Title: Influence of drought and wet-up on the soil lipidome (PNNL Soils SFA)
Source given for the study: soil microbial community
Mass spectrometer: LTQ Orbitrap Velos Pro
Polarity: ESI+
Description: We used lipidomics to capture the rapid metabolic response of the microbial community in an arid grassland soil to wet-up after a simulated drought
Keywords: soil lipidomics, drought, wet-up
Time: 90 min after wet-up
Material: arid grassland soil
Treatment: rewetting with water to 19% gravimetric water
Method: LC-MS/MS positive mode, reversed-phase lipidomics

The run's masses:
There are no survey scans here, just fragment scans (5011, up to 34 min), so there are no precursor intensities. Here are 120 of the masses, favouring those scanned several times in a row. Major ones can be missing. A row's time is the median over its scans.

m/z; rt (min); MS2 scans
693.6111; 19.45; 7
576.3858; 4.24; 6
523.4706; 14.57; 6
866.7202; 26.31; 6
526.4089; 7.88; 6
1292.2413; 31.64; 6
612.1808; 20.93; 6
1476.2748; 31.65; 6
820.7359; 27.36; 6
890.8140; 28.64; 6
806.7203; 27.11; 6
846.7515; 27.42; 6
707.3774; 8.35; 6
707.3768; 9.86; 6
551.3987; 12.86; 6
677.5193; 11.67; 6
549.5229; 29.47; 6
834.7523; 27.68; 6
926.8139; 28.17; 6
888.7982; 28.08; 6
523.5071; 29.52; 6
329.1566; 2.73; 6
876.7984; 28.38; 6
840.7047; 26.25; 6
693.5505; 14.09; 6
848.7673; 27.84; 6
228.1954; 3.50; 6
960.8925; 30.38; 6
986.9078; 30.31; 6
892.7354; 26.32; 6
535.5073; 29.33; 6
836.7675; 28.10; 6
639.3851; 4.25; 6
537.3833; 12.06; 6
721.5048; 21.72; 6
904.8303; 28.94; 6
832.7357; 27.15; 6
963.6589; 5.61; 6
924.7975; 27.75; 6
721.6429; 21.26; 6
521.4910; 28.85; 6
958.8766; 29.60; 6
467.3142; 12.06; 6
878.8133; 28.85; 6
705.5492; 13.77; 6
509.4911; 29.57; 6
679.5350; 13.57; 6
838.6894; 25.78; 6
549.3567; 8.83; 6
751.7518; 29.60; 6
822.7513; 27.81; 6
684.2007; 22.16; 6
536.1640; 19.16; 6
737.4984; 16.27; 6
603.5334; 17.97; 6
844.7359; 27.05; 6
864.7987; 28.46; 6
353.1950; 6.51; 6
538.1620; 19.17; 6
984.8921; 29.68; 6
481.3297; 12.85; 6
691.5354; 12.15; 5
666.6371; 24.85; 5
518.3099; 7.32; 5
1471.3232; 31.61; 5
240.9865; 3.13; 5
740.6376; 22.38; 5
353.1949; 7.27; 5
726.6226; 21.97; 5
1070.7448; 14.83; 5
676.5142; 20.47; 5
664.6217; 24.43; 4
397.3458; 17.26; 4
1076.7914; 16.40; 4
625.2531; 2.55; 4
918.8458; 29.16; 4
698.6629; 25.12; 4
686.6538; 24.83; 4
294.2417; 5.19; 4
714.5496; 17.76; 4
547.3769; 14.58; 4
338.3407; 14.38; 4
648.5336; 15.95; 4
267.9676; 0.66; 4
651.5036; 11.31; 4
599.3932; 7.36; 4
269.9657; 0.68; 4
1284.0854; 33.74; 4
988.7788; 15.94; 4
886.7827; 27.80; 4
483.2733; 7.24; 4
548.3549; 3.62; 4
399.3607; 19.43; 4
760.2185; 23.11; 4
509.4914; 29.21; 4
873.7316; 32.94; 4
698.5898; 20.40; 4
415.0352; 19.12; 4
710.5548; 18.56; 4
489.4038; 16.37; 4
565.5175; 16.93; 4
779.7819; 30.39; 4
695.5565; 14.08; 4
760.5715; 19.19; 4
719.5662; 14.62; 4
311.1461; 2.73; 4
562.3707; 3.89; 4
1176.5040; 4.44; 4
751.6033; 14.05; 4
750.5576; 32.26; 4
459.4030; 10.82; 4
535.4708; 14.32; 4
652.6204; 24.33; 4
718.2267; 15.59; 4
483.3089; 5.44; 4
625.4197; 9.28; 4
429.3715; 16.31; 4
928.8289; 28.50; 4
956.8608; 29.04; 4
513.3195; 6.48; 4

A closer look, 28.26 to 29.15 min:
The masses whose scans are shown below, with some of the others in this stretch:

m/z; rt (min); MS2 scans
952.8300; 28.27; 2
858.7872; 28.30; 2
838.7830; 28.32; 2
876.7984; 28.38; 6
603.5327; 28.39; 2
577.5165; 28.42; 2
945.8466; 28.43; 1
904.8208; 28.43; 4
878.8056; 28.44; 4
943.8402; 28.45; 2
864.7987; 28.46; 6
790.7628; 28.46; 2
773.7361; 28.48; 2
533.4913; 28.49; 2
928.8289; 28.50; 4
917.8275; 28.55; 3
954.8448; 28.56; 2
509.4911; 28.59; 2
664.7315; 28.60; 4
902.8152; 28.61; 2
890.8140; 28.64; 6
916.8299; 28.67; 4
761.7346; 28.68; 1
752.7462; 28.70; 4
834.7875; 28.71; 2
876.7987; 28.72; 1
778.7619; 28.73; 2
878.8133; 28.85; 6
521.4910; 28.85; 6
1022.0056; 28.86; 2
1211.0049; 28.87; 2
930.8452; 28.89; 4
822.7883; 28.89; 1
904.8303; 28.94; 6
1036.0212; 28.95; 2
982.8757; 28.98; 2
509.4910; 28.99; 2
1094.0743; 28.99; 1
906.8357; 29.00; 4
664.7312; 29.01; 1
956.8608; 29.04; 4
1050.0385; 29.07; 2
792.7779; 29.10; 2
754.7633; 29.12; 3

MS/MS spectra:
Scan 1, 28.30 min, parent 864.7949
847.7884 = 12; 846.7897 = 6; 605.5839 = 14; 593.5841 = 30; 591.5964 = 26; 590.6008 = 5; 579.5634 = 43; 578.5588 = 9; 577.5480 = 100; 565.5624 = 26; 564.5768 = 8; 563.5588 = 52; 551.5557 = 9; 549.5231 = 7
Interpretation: Composition C54H106NO6+; not identified further. This scan alone may not settle the call.

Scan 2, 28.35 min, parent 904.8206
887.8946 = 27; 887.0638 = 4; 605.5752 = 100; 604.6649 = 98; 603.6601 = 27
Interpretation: Ion formula probably C57H108NO6+. The selected precursor is its M+2 isotope peak.

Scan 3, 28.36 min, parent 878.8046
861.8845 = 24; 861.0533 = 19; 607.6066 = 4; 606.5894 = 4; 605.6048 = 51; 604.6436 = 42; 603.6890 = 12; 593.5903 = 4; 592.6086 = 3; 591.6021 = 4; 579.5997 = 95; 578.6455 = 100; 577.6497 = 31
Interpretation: Ion formula probably C55H106NO6+. The selected precursor is its M+2 isotope peak.

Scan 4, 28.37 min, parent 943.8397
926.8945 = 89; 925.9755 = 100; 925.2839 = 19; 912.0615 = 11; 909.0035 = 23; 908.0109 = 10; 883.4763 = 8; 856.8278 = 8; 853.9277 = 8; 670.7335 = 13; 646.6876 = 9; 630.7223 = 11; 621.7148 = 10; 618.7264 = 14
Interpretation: Ion formula probably C59H111N2O6+. Another ion of the same compound would help confirm this.

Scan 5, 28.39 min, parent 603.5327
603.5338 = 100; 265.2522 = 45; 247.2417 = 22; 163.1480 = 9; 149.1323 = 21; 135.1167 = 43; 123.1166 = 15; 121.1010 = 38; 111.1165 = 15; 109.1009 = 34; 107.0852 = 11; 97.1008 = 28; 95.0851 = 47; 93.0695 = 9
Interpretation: Composition C39H71O4+; not identified further. (p = 1.00). Class: Glycerolipids.
Peak assignments: 603.5338 C39H71O4+ (precursor); 265.2522 C18H33O+; 247.2417 C18H31+; 163.1480 C12H19+; 149.1323 C11H17+; 135.1167 C10H15+; 123.1166 C9H15+; 121.1010 C9H13+; 111.1165 C8H15+; 109.1009 C8H13+; 107.0852 C8H11+; 97.1008 C7H13+; 95.0851 C7H11+; 93.0695 C7H9+

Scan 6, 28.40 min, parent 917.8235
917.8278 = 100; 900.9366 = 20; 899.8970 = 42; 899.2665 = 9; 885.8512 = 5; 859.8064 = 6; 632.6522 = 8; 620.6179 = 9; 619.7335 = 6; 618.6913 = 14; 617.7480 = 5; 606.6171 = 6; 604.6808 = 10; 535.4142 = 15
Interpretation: Ion formula probably C57H109N2O6+. Another ion of the same compound would help confirm this.

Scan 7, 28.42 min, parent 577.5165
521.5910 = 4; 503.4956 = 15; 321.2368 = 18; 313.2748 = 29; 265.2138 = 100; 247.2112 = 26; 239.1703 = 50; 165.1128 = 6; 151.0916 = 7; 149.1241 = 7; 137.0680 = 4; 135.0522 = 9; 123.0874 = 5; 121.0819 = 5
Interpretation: Composition C37H69O4+; not identified further. This scan alone may not settle the call.

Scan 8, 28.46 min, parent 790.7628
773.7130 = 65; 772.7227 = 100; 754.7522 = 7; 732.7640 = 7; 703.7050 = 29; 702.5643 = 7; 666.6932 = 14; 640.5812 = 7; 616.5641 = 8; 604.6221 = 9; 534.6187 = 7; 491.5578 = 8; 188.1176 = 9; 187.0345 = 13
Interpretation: Ion formula probably C51H100NO4+. This scan alone may not settle the call.

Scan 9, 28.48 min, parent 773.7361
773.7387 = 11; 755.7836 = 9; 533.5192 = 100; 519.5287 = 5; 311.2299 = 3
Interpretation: Ion formula probably C51H97O4+. Another ion of the same compound would help confirm this. Some main peaks are unassigned, so the spectrum may be mixed.

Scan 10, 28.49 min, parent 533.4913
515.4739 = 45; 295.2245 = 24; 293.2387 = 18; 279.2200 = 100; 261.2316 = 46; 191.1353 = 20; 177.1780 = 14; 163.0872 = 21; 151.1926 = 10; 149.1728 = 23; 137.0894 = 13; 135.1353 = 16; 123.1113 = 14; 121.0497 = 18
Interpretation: Ion formula probably C35H65O3+. This scan alone may not settle the call. Some main peaks are unassigned, so the spectrum may be mixed.

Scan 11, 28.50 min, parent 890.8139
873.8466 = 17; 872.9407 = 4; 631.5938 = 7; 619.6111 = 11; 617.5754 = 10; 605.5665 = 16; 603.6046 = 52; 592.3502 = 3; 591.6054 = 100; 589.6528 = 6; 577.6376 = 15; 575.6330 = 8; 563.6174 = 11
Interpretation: Ion formula probably C56H108NO6+.
Peak assignments: 603.6046 C41H79O2+; 591.6054 C40H79O2+

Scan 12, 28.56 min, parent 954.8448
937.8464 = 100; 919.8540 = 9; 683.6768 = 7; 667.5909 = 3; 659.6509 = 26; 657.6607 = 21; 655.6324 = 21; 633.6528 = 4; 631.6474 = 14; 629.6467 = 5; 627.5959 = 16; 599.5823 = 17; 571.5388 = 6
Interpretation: Ion formula probably C61H112NO6+. (p = 0.80).
Peak assignments: 937.8464 C61H111NO5+•

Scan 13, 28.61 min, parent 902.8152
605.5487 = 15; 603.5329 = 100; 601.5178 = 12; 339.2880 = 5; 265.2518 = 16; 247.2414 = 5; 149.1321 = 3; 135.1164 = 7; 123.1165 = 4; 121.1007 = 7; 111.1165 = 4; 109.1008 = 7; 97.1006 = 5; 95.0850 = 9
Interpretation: [M+NH4]+ of TG 54:3, C57H104O6 (rule-based lipid annotation). Only the total of carbons and double bonds is known.
Peak assignments: 605.5487 C39H73O4+; 603.5329 C39H71O4+; 601.5178 C39H69O4+; 339.2880 C21H39O3+; 265.2518 C18H33O+; 247.2414 C18H31+; 135.1164 C10H15+; 121.1007 C9H13+; 109.1008 C8H13+; 97.1006 C7H13+; 95.0850 C7H11+

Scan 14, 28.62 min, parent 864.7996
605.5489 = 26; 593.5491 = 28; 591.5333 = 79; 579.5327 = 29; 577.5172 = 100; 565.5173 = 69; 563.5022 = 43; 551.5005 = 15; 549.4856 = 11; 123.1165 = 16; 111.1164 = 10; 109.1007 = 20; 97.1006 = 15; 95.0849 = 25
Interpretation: [M+NH4]+ of TG 51:1, C54H102O6 (rule-based lipid annotation).
Peak assignments: 605.5489 C39H73O4+; 593.5491 C38H73O4+; 591.5333 C38H71O4+; 579.5327 C37H71O4+; 577.5172 C37H69O4+; 565.5173 C36H69O4+; 563.5022 C36H67O4+; 551.5005 C35H67O4+; 549.4856 C35H65O4+; 123.1165 C9H15+; 111.1164 C8H15+; 109.1007 C8H13+; 97.1006 C7H13+; 95.0849 C7H11+

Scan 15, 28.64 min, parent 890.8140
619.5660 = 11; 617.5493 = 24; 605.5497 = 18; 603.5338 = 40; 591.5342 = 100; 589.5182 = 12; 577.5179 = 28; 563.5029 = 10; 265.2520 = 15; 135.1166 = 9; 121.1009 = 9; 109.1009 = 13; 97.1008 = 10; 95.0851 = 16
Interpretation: Level 3: TG 53:2 | C56H104O6 | [M+NH4]+.
Peak assignments: 619.5660 C40H75O4+; 617.5493 C40H73O4+; 605.5497 C39H73O4+; 603.5338 C39H71O4+; 591.5342 C38H71O4+; 589.5182 C38H69O4+; 577.5179 C37H69O4+; 563.5029 C36H67O4+; 265.2520 C18H33O+; 135.1166 C10H15+; 121.1009 C9H13+; 109.1009 C8H13+; 97.1008 C7H13+; 95.0851 C7H11+

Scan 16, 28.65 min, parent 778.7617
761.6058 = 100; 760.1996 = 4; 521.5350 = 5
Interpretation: Ion formula probably C50H100NO4+. This scan alone may not settle the call. Some main peaks are unassigned, so the spectrum may be mixed.

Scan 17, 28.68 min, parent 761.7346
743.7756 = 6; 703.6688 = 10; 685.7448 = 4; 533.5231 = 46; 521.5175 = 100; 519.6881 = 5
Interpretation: Ion formula probably C50H97O4+. This scan alone may not settle the call. Some main peaks are unassigned, so the spectrum may be mixed.

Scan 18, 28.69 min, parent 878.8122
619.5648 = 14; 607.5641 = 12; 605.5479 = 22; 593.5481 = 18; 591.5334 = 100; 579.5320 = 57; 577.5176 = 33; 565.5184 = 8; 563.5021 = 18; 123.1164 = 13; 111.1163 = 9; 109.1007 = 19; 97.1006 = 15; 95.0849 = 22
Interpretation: [M+NH4]+ of TG 52:1, C55H104O6 (rule-based lipid annotation).
Peak assignments: 619.5648 C40H75O4+; 607.5641 C39H75O4+; 605.5479 C39H73O4+; 593.5481 C38H73O4+; 591.5334 C38H71O4+; 579.5320 C37H71O4+; 577.5176 C37H69O4+; 565.5184 C36H69O4+; 563.5021 C36H67O4+; 123.1164 C9H15+; 111.1163 C8H15+; 109.1007 C8H13+; 97.1006 C7H13+; 95.0849 C7H11+

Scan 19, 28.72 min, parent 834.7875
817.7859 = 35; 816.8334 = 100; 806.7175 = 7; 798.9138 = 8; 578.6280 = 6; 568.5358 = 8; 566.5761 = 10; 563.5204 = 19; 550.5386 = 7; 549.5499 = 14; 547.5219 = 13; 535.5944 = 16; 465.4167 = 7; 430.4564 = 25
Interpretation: Ion formula probably C53H104NO5+. This scan alone may not settle the call.

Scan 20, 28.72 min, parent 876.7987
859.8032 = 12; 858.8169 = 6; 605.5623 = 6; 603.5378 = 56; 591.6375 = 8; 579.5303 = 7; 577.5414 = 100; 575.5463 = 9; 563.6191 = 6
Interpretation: Composition C55H106NO6+; not identified further. (p = 0.98) Class: Glycerolipids. This scan alone may not settle the call.

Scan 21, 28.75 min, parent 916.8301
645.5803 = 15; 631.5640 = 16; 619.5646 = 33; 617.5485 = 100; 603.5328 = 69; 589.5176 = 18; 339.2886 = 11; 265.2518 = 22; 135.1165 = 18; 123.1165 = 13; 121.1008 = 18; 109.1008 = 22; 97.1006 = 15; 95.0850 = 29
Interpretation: triacylglycerol; TG 55:3; C58H106O6; [M+NH4]+.
Peak assignments: 645.5803 C42H77O4+; 631.5640 C41H75O4+; 619.5646 C40H75O4+; 617.5485 C40H73O4+; 603.5328 C39H71O4+; 589.5176 C38H69O4+; 339.2886 C21H39O3+; 265.2518 C18H33O+; 135.1165 C10H15+; 123.1165 C9H15+; 121.1008 C9H13+; 109.1008 C8H13+; 97.1006 C7H13+; 95.0850 C7H11+

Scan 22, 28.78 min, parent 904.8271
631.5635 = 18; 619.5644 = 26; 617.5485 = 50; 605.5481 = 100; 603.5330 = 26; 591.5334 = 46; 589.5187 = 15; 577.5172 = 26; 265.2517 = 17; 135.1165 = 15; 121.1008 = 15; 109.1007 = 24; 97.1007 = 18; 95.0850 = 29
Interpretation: Lipid: TG 54:2 (C57H106O6, [M+NH4]+).
Peak assignments: 631.5635 C41H75O4+; 619.5644 C40H75O4+; 617.5485 C40H73O4+; 605.5481 C39H73O4+; 603.5330 C39H71O4+; 591.5334 C38H71O4+; 589.5187 C38H69O4+; 577.5172 C37H69O4+; 265.2517 C18H33O+; 135.1165 C10H15+; 121.1008 C9H13+; 109.1007 C8H13+; 97.1007 C7H13+; 95.0850 C7H11+

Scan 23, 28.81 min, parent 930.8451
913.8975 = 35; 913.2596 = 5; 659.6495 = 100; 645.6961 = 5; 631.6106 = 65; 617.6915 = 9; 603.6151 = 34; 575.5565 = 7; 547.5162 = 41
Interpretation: Composition C59H112NO6+; not identified further.

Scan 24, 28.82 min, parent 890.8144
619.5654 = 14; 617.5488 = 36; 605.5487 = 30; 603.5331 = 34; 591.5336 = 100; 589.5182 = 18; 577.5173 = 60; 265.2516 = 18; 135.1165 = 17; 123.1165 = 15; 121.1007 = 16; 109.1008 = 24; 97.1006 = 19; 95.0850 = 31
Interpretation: triacylglycerol; TG 53:2; C56H104O6; [M+NH4]+. Sum composition; the individual chains are not resolved.
Peak assignments: 619.5654 C40H75O4+; 617.5488 C40H73O4+; 605.5487 C39H73O4+; 603.5331 C39H71O4+; 591.5336 C38H71O4+; 589.5182 C38H69O4+; 577.5173 C37H69O4+; 265.2516 C18H33O+; 135.1165 C10H15+; 123.1165 C9H15+; 121.1007 C9H13+; 109.1008 C8H13+; 97.1006 C7H13+; 95.0850 C7H11+

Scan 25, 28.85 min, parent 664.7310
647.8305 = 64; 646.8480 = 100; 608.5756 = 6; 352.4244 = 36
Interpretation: Likely inorganic or metal-containing ion. (p = 0.80)

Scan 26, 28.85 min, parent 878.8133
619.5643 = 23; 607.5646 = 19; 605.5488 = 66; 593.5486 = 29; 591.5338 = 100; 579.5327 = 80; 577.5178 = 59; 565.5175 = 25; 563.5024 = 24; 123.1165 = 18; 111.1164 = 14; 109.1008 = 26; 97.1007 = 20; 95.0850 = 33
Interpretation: Lipid: TG 52:1 (C55H104O6, [M+NH4]+).
Peak assignments: 619.5643 C40H75O4+; 607.5646 C39H75O4+; 605.5488 C39H73O4+; 593.5486 C38H73O4+; 591.5338 C38H71O4+; 579.5327 C37H71O4+; 577.5178 C37H69O4+; 565.5175 C36H69O4+; 563.5024 C36H67O4+; 123.1165 C9H15+; 111.1164 C8H15+; 109.1008 C8H13+; 97.1007 C7H13+; 95.0850 C7H11+

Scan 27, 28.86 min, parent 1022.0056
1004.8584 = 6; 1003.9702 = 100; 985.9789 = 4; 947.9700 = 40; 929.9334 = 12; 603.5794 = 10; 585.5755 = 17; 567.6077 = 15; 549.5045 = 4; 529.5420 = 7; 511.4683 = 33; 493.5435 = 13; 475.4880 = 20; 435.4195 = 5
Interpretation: Ion formula probably C66H133O6+. This scan alone may not settle the call.

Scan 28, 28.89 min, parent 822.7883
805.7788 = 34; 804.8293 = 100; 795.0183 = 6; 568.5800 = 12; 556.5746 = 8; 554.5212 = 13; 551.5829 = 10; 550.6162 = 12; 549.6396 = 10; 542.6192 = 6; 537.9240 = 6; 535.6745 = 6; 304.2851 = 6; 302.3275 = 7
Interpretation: Ion formula probably C52H104NO5+.

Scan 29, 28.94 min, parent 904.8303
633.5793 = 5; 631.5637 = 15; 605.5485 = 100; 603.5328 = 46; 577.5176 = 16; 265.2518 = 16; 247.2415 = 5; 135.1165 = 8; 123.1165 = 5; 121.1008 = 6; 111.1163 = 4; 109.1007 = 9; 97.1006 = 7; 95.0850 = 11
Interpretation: triacylglycerol; TG 54:2; C57H106O6; [M+NH4]+.
Peak assignments: 633.5793 C41H77O4+; 631.5637 C41H75O4+; 605.5485 C39H73O4+; 603.5328 C39H71O4+; 577.5176 C37H69O4+; 265.2518 C18H33O+; 247.2415 C18H31+; 135.1165 C10H15+; 123.1165 C9H15+; 121.1008 C9H13+; 111.1163 C8H15+; 109.1007 C8H13+; 97.1006 C7H13+; 95.0850 C7H11+

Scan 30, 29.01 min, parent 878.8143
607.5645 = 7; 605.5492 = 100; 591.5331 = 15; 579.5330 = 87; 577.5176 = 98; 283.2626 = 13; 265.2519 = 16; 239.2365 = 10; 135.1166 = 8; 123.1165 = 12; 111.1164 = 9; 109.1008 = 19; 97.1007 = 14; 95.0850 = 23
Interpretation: [M+NH4]+ of TG 52:1, C55H104O6 (rule-based lipid annotation).
Peak assignments: 607.5645 C39H75O4+; 605.5492 C39H73O4+; 591.5331 C38H71O4+; 579.5330 C37H71O4+; 577.5176 C37H69O4+; 283.2626 C18H35O2+; 265.2519 C18H33O+; 239.2365 C16H31O+; 135.1166 C10H15+; 123.1165 C9H15+; 111.1164 C8H15+; 109.1008 C8H13+; 97.1007 C7H13+; 95.0850 C7H11+

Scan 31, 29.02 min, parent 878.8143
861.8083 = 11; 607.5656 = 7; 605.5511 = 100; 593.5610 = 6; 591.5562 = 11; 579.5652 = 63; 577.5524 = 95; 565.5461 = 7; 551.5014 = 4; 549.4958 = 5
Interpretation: Level 3: TG 52:1 | C55H104O6 | [M+NH4]+.
Peak assignments: 607.5656 C39H75O4+; 605.5511 C39H73O4+; 577.5524 C38H73O3+

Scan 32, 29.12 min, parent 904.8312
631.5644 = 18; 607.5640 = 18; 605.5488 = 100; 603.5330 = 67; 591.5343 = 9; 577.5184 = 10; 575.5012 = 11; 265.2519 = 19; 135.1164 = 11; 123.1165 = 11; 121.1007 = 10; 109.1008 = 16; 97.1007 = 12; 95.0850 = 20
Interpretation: triacylglycerol; TG 54:2; C57H106O6; [M+NH4]+.
Peak assignments: 631.5644 C41H75O4+; 607.5640 C39H75O4+; 605.5488 C39H73O4+; 603.5330 C39H71O4+; 591.5343 C38H71O4+; 577.5184 C37H69O4+; 575.5012 C37H67O4+; 265.2519 C18H33O+; 135.1164 C10H15+; 123.1165 C9H15+; 121.1007 C9H13+; 109.1008 C8H13+; 97.1007 C7H13+; 95.0850 C7H11+

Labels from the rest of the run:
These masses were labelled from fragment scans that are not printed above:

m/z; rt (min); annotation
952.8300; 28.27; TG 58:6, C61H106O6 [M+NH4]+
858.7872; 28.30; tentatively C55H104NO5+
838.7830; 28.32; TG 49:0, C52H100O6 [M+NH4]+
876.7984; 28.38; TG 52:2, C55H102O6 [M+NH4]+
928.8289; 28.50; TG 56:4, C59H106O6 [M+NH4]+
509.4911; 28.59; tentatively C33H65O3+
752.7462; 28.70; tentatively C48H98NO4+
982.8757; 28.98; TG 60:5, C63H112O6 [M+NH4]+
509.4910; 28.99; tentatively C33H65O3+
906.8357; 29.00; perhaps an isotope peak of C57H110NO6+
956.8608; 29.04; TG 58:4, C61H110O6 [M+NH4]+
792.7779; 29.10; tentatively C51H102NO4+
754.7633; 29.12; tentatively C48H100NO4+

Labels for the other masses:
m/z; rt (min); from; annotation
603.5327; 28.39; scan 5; C39H71O4+
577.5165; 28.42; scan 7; probably C37H69O4+
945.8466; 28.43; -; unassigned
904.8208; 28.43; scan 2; perhaps an isotope peak of C57H108NO6+
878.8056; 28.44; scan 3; perhaps an isotope peak of C55H106NO6+
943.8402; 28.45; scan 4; tentatively C59H111N2O6+
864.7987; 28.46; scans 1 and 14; TG 51:1, C54H102O6 [M+NH4]+
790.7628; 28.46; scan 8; tentatively C51H100NO4+
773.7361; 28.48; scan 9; tentatively C51H97O4+ (the spectrum may be mixed)
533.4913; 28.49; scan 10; tentatively C35H65O3+ (the spectrum may be mixed)
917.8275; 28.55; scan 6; tentatively C57H109N2O6+
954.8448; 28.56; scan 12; tentatively C61H112NO6+
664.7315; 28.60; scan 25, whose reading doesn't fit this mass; unassigned
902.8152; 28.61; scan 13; TG 54:3, C57H104O6 [M+NH4]+
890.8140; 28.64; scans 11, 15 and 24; TG 53:2, C56H104O6 [M+NH4]+
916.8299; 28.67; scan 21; TG 55:3, C58H106O6 [M+NH4]+
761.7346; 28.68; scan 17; tentatively C50H97O4+ (the spectrum may be mixed)
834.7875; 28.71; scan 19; tentatively C53H104NO5+
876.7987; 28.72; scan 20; probably C55H106NO6+
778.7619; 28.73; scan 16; tentatively C50H100NO4+ (the spectrum may be mixed)
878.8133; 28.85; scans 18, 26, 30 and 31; TG 52:1, C55H104O6 [M+NH4]+
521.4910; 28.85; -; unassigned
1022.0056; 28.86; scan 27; tentatively C66H133O6+
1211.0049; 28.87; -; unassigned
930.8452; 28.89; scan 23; probably C59H112NO6+
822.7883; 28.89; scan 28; tentatively C52H104NO5+
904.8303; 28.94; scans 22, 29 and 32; TG 54:2, C57H106O6 [M+NH4]+
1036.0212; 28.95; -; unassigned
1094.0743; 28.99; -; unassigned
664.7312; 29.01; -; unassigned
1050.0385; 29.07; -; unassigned